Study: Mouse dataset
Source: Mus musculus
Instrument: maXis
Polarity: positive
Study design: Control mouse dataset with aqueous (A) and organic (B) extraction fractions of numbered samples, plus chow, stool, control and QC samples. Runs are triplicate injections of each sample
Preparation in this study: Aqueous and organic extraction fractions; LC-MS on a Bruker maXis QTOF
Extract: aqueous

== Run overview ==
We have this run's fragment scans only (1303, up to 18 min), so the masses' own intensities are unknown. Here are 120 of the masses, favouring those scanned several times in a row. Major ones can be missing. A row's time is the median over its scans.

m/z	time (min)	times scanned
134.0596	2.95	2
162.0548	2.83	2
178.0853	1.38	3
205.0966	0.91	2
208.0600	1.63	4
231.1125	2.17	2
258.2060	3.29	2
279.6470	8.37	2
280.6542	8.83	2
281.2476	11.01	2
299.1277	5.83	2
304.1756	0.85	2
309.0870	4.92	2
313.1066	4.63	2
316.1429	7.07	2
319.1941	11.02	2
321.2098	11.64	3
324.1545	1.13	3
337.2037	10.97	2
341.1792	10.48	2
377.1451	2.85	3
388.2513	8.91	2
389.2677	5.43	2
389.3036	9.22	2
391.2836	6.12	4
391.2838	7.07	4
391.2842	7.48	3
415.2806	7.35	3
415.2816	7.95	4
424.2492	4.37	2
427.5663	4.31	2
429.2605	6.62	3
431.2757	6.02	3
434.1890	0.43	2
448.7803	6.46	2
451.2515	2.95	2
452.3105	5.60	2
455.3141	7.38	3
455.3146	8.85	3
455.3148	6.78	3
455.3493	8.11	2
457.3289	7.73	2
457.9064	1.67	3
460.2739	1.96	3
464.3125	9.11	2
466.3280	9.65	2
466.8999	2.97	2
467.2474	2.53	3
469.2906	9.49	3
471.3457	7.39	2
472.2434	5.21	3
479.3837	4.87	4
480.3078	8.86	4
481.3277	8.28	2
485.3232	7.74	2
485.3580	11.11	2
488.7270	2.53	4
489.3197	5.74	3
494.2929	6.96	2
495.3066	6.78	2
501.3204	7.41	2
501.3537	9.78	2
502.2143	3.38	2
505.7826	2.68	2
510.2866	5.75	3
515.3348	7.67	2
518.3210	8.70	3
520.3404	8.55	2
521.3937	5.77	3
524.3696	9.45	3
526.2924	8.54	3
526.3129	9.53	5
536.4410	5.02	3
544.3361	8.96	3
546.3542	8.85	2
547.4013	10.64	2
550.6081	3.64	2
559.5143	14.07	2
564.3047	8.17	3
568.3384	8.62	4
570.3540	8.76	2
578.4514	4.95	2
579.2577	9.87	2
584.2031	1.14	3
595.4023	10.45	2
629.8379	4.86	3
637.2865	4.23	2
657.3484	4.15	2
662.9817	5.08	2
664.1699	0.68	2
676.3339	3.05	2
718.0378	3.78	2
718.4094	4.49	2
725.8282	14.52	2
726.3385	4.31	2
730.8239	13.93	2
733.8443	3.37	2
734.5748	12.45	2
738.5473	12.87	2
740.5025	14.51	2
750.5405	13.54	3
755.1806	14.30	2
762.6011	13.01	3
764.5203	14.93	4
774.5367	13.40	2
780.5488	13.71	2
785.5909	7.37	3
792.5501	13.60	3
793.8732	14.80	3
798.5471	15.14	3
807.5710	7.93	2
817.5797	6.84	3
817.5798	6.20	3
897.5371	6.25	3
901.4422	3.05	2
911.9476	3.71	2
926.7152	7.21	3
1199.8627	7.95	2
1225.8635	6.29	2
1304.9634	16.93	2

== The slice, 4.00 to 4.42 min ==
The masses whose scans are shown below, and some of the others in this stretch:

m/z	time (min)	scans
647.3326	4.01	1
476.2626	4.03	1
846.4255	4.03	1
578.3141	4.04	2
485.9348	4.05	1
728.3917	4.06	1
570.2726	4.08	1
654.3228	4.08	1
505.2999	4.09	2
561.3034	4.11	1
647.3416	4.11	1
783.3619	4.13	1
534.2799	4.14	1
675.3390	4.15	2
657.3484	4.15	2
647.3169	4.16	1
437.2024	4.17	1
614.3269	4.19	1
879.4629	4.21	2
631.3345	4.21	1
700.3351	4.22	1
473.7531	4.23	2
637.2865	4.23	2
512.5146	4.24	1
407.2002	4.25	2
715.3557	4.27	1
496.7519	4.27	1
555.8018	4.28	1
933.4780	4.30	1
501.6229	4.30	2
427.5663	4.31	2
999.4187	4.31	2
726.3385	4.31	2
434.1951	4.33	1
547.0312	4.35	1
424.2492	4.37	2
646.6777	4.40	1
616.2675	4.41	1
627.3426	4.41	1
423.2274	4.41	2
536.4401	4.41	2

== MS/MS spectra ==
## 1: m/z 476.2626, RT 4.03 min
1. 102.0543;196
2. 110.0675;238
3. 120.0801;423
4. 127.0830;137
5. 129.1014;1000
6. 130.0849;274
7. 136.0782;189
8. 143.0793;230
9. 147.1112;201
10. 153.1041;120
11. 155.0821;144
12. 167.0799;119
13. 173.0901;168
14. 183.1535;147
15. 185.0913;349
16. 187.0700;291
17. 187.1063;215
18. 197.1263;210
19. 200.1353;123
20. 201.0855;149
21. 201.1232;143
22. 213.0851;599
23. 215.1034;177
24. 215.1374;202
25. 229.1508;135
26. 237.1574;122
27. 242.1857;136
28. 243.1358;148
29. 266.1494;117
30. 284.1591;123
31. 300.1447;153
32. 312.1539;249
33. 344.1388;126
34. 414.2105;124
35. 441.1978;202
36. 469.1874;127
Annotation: Fragments with one fitting formula: 147.1112 C6H15N2O2+, 120.0801 C8H10N+, 102.0543 C4H8NO2+. Possible markers: 120.0801 (phenylalanine immonium).

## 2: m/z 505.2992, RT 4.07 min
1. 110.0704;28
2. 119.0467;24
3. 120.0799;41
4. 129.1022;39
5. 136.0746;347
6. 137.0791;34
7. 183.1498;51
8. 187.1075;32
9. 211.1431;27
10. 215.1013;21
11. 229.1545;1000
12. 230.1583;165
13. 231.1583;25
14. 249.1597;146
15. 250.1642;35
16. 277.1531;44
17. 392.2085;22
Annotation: [M+H]+ of C26H40N4O6; a weak lead is CCC(C)C(NC(=O)C1CCCN1C(=O)C(NC(=O)C(N)Cc1ccc(O)cc1)C(C)CC)C(=O)O or something close to it.
Possible structures for C26H40N4O6 [M+H]+ (probability):
  CCC(C)C(NC(=O)C1CCCN1C(=O)C(NC(=O)C(N)Cc1ccc(O)cc1)C(C)CC)C(=O)O, p=0.38
  CCC(C)C(NC(=O)C1CCCN1C(=O)C(CC(C)C)NC(=O)C(N)Cc1ccc(O)cc1)C(=O)O (in silico), p=0.03
  CCC(C)C(NC(=O)C(N)Cc1ccc(O)cc1)C(=O)N1CCCC1C(=O)NC(CC(C)C)C(=O)O (in silico), p=0.03
  none of these, p=0.56
Fragment ions:
  277.1531 C15H21N2O3+
  249.1597 C14H21N2O2+
  229.1545 C11H21N2O3+
  136.0746 C8H10NO+
  120.0799 C8H10N+

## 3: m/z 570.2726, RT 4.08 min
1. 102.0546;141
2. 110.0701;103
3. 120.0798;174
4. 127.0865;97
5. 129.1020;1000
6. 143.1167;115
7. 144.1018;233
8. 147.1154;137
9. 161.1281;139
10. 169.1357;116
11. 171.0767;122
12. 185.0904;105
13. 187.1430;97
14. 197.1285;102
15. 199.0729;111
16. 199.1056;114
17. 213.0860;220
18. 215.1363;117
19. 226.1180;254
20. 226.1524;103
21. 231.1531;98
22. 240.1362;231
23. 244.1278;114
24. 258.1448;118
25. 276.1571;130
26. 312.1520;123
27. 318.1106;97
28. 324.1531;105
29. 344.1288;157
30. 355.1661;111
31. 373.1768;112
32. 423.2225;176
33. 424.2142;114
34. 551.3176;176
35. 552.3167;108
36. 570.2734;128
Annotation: Mass differences fit C6H10O4 to 424.2142. Fragments with one fitting formula: 144.1018 C7H14NO2+, 127.0865 C6H11N2O+, 120.0798 C8H10N+, 102.0546 C4H8NO2+. Possible markers: 120.0798 (phenylalanine immonium).

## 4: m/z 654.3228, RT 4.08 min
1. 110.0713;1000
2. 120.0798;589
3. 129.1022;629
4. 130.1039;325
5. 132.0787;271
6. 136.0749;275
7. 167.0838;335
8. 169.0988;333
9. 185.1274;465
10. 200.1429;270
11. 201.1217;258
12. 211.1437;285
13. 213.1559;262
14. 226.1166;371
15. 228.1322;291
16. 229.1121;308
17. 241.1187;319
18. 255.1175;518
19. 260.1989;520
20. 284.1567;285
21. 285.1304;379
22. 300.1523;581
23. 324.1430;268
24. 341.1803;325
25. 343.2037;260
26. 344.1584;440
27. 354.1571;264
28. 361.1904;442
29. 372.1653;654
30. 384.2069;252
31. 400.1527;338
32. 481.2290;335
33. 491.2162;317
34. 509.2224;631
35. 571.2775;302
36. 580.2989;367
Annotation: Fragments with one fitting formula: 120.0798 C8H10N+. Possible markers: 120.0798 (phenylalanine immonium).

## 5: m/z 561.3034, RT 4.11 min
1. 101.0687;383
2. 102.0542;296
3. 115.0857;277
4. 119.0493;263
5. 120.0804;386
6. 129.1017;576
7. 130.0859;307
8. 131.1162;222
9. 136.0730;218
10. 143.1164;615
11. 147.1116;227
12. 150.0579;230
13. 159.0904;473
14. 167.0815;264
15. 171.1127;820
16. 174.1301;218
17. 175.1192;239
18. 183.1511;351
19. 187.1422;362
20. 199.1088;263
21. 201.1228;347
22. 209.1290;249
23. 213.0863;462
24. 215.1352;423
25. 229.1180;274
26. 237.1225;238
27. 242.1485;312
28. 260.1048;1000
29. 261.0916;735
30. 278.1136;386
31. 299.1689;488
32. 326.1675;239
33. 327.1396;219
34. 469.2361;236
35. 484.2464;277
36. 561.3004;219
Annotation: Fragments with one fitting formula: 159.0904 C10H11N2+, 147.1116 C6H15N2O2+, 120.0804 C8H10N+, 115.0857 C5H11N2O+, 102.0542 C4H8NO2+. Possible markers: 159.0904 (tryptophan immonium), 120.0804 (phenylalanine immonium).

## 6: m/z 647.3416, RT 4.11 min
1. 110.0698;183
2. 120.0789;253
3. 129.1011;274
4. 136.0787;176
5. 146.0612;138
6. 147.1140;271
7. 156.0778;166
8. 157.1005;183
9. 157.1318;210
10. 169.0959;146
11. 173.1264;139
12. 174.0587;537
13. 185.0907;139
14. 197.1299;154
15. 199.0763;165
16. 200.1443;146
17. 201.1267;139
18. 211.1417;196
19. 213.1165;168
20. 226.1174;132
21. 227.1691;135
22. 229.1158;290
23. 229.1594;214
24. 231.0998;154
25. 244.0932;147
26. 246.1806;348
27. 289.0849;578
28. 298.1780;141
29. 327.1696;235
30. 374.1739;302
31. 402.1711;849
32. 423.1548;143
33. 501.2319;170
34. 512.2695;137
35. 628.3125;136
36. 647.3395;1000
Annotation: Fragments with one fitting formula: 157.1005 C12H13+.

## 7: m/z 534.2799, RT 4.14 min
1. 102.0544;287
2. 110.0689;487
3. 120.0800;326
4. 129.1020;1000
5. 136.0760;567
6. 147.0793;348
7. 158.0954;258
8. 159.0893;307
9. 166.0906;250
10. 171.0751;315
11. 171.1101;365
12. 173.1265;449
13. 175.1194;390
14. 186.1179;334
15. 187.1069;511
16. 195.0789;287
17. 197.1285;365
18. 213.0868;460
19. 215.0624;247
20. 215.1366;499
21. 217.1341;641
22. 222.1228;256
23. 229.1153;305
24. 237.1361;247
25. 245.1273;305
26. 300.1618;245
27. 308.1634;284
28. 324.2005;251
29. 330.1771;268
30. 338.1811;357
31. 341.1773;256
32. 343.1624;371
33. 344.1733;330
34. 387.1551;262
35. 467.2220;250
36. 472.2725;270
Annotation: Fragments with one fitting formula: 158.0954 C11H12N+, 136.0760 C8H10NO+, 120.0800 C8H10N+, 102.0544 C4H8NO2+. Possible markers: 136.0760 (tyrosine immonium), 120.0800 (phenylalanine immonium).

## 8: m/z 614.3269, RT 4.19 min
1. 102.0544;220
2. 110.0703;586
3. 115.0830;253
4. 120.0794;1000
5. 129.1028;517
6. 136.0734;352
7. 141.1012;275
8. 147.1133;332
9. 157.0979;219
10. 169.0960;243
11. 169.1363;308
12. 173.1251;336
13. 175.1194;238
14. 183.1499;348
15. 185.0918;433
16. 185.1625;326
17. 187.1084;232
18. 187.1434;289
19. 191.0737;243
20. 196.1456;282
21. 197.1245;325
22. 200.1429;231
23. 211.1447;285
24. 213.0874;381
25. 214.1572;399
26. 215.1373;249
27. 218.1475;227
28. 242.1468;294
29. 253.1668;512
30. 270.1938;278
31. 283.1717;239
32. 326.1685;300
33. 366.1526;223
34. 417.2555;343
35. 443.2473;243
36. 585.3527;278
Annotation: Fragments with one fitting formula: 102.0544 C4H8NO2+.

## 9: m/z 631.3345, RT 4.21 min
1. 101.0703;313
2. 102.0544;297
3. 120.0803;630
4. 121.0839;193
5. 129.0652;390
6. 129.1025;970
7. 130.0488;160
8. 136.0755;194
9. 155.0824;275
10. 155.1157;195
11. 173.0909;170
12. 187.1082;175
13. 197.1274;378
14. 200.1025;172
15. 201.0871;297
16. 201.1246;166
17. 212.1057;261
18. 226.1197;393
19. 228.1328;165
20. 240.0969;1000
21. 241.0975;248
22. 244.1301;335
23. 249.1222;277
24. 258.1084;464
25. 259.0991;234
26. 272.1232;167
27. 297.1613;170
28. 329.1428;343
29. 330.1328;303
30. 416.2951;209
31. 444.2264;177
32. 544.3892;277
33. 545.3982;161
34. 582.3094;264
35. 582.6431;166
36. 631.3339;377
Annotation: Fragments with one fitting formula: 136.0755 C8H10NO+, 130.0488 C5H8NO3+, 120.0803 C8H10N+, 102.0544 C4H8NO2+, 101.0703 C4H9N2O+. Possible markers: 136.0755 (tyrosine immonium), 120.0803 (phenylalanine immonium).

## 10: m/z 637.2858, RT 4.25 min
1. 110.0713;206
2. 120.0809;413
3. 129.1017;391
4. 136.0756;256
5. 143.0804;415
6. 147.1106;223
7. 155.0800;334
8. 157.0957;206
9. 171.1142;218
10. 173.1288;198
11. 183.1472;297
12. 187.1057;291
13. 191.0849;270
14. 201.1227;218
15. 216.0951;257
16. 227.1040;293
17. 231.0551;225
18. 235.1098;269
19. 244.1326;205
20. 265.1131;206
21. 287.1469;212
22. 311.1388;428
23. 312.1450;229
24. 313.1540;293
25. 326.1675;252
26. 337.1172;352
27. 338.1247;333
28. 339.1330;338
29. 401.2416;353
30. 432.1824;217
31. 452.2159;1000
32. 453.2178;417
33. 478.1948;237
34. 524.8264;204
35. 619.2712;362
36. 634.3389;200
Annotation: Ion C33H41N4O9+, likely [M+H]+ of C33H40N4O9; structure open. A better scan would help confirm this.
Fragment ions:
  619.2712 C33H39N4O8+ (H2O lost)
  478.1948 C26H28N3O6+
  452.2159 C25H30N3O5+
  432.1824 C17H28N4O9+•
  401.2416 C23H33N2O4+
  339.1330 C19H19N2O4+
  337.1172 C19H17N2O4+
  326.1675 C15H24N3O5+
  313.1540 C18H21N2O3+
  312.1450 C18H20N2O3+•
  311.1388 C18H19N2O3+
  265.1131 C8H17N4O6+
  244.1326 C15H18NO2+
  235.1098 C17H15O+
  216.0951 C8H14N3O4+
  201.1227 C9H17N2O3+
  191.0849 C15H11+
  187.1057 C8H15N2O3+
  183.1472 C10H19N2O+
  173.1288 C8H17N2O2+
  157.0957 C7H13N2O2+
  155.0800 C7H11N2O2+
  143.0804 C6H11N2O2+
  136.0756 C8H10NO+
  120.0809 C8H10N+
  110.0713 C5H8N3+

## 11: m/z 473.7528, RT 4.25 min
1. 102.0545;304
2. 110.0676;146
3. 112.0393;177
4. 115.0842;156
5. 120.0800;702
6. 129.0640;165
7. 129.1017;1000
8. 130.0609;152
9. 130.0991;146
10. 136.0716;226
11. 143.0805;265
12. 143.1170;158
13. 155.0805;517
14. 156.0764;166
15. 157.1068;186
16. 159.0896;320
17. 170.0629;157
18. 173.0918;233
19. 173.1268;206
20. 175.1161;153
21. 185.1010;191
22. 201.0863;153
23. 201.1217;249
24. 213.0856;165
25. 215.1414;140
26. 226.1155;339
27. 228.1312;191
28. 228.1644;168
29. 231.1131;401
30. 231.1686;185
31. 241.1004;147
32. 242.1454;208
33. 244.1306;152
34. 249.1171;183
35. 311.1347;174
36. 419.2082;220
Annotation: Fragments with one fitting formula: 143.0805 C6H11N2O2+, 120.0800 C8H10N+, 112.0393 C5H6NO2+, 102.0545 C4H8NO2+. Possible markers: 120.0800 (phenylalanine immonium).

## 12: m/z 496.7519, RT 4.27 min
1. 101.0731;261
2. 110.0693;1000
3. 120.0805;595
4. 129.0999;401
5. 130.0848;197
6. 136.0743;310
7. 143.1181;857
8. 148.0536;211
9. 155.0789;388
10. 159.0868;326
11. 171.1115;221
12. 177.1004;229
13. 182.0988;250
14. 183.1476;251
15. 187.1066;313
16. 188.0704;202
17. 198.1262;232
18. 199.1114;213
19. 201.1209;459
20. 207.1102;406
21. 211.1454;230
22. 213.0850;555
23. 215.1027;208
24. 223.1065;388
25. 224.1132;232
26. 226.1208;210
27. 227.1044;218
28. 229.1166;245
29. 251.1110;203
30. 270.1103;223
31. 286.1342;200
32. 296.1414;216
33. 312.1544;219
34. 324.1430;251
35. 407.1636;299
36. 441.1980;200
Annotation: Fragments with one fitting formula: 143.1181 C7H15N2O+, 120.0805 C8H10N+. Possible markers: 120.0805 (phenylalanine immonium).

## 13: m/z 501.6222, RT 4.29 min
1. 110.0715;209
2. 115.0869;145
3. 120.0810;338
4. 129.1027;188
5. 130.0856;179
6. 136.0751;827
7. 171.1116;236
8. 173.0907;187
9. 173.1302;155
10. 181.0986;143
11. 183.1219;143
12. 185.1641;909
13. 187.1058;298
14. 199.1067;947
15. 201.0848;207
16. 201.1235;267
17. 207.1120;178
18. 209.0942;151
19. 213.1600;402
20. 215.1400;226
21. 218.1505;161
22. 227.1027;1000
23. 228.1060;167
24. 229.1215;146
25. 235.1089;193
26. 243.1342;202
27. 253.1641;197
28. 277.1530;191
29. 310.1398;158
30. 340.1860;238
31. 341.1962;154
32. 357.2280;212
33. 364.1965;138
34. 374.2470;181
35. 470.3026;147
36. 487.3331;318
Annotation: Fragments with one fitting formula: 120.0810 C8H10N+, 115.0869 C5H11N2O+. Possible markers: 120.0810 (phenylalanine immonium).

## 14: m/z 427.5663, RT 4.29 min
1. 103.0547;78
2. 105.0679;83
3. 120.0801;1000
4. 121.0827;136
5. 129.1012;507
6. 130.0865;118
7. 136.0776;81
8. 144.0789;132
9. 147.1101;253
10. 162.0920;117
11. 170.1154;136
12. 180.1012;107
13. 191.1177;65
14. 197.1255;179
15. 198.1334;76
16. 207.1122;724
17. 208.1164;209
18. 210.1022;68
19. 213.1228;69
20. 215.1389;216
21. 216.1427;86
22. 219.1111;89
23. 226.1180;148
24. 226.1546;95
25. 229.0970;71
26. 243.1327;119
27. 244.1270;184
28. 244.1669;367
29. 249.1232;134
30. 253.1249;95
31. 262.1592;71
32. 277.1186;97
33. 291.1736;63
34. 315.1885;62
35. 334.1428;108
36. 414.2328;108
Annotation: Fragments with one fitting formula: 130.0865 C6H12NO2+, 120.0801 C8H10N+, 103.0547 C8H7+. Possible markers: 120.0801 (phenylalanine immonium).

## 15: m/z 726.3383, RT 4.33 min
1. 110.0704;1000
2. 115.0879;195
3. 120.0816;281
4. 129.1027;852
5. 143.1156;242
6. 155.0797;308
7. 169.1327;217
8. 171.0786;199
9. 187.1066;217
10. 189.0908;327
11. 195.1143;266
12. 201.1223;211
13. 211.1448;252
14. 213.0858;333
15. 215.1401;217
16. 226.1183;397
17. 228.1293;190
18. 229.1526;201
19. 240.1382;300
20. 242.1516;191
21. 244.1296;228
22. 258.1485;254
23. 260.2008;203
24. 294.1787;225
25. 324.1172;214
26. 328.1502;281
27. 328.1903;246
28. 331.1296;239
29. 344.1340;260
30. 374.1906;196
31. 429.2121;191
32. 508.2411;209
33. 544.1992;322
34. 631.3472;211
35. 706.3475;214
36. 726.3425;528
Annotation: Level 4: C39H44FN7O6 | [M+H]+.
Fragment ions:
  726.3425 C39H45FN7O6+ precursor
  544.1992 C29H27FN5O5+
  229.1526 C11H21N2O3+
  228.1293 C5H18N5O5+
  215.1401 C8H16FN6+
  211.1448 C8H20FN2O3+
  201.1223 C9H17N2O3+
  187.1066 C8H15N2O3+
  169.1327 C9H17N2O+
  155.0797 C7H11N2O2+
  120.0816 C5H11FNO+
  110.0704 C5H8N3+

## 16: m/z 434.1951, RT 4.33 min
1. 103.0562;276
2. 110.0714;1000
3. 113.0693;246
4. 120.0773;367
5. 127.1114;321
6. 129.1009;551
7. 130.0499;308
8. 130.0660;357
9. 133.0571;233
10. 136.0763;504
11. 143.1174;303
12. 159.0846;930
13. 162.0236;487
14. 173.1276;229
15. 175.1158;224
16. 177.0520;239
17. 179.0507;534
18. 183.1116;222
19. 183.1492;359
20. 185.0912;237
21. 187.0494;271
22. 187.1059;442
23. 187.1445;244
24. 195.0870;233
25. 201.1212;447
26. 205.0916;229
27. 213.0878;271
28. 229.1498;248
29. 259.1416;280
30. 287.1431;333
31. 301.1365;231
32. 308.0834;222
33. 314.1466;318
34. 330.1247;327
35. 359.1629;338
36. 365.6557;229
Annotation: Ion C18H32N3O7S+, likely [M+H]+ of C18H31N3O7S; structure open. A better scan would help confirm this.
Possible structures for C18H31N3O7S [M+H]+ (probability):
  CCCCCC(=O)CCSCC(NC(=O)CCC(N)C(=O)O)C(=O)NCC(=O)O (in silico), p=0.16
  none of these, p=0.84
Fragment ions:
  359.1629 C16H27N2O5S+ (C2H5NO2 lost)
  330.1247 C17H20N3O2S+
  314.1466 C17H20N3O3+
  259.1416 C15H19N2O2+
  213.0878 C6H17N2O4S+
  205.0916 C12H15NS+•
  201.1212 C9H17N2O3+
  195.0870 C10H13NO3+•
  187.1445 C9H19N2O2+
  187.1059 C8H15N2O3+
  187.0494 C10H7N2O2+
  185.0912 C8H13N2O3+
  183.1492 C10H19N2O+
  183.1116 C9H15N2O2+
  179.0507 C10H11OS+
  177.0520 C8H7N3O2+•
  173.1276 C8H17N2O2+
  162.0236 C8H6N2S+•
  143.1174 C7H15N2O+
  130.0499 C5H8NO3+
  127.1114 C8H15O+
  113.0693 C5H9N2O+
  110.0714 C5H8N3+
  103.0562 C5H11S+

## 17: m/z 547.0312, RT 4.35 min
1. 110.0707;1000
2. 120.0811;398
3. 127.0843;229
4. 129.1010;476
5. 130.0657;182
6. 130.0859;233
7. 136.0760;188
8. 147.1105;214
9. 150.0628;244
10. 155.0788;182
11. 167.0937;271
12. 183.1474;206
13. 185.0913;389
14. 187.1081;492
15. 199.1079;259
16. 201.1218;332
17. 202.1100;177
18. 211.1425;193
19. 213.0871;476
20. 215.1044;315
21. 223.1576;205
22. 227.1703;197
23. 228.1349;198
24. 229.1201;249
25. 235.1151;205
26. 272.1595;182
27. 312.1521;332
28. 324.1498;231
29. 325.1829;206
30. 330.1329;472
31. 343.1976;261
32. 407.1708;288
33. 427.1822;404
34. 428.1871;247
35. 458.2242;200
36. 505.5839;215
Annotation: Fragments with one fitting formula: 136.0760 C8H10NO+, 120.0811 C8H10N+. Possible markers: 136.0760 (tyrosine immonium), 120.0811 (phenylalanine immonium).

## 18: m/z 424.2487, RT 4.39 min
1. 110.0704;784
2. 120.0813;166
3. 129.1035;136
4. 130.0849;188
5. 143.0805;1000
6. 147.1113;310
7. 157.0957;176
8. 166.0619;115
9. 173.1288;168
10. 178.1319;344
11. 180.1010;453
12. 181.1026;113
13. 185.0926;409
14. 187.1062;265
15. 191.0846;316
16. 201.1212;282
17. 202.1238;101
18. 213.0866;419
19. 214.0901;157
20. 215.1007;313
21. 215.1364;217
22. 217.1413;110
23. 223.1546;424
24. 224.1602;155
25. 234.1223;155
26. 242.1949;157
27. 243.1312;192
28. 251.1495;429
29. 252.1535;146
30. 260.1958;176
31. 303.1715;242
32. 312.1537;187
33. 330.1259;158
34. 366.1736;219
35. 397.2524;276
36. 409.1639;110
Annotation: Fragments with one fitting formula: 147.1113 C6H15N2O2+, 120.0813 C8H10N+. Possible markers: 120.0813 (phenylalanine immonium).

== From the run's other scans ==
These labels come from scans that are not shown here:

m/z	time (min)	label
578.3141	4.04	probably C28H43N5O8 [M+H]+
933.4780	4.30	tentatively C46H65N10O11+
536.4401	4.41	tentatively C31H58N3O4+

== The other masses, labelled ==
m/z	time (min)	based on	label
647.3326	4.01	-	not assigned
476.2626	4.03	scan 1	not assigned
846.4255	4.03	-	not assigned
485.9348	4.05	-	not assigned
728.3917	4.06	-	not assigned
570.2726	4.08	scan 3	not assigned
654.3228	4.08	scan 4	not assigned
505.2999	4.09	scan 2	tentatively CCC(C)C(NC(=O)C1CCCN1C(=O)C(NC(=O)C(N)Cc1ccc(O)cc1)C(C)CC)C(=O)O or an isomer, C26H40N4O6 [M+H]+
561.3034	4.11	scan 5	not assigned
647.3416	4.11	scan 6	not assigned
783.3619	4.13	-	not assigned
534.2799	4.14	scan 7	not assigned
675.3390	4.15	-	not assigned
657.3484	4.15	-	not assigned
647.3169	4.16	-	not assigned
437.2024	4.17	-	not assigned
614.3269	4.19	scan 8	not assigned
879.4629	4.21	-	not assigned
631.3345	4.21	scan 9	not assigned
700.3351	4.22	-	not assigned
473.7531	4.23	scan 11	not assigned
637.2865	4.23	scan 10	probably C33H40N4O9 [M+H]+
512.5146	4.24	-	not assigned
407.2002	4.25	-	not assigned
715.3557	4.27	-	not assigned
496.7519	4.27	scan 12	not assigned
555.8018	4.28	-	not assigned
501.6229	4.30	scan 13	not assigned
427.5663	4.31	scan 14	not assigned
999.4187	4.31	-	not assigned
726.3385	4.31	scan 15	probably C39H44FN7O6 [M+H]+
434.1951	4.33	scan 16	probably C18H31N3O7S [M+H]+
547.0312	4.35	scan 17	not assigned
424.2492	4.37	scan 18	not assigned
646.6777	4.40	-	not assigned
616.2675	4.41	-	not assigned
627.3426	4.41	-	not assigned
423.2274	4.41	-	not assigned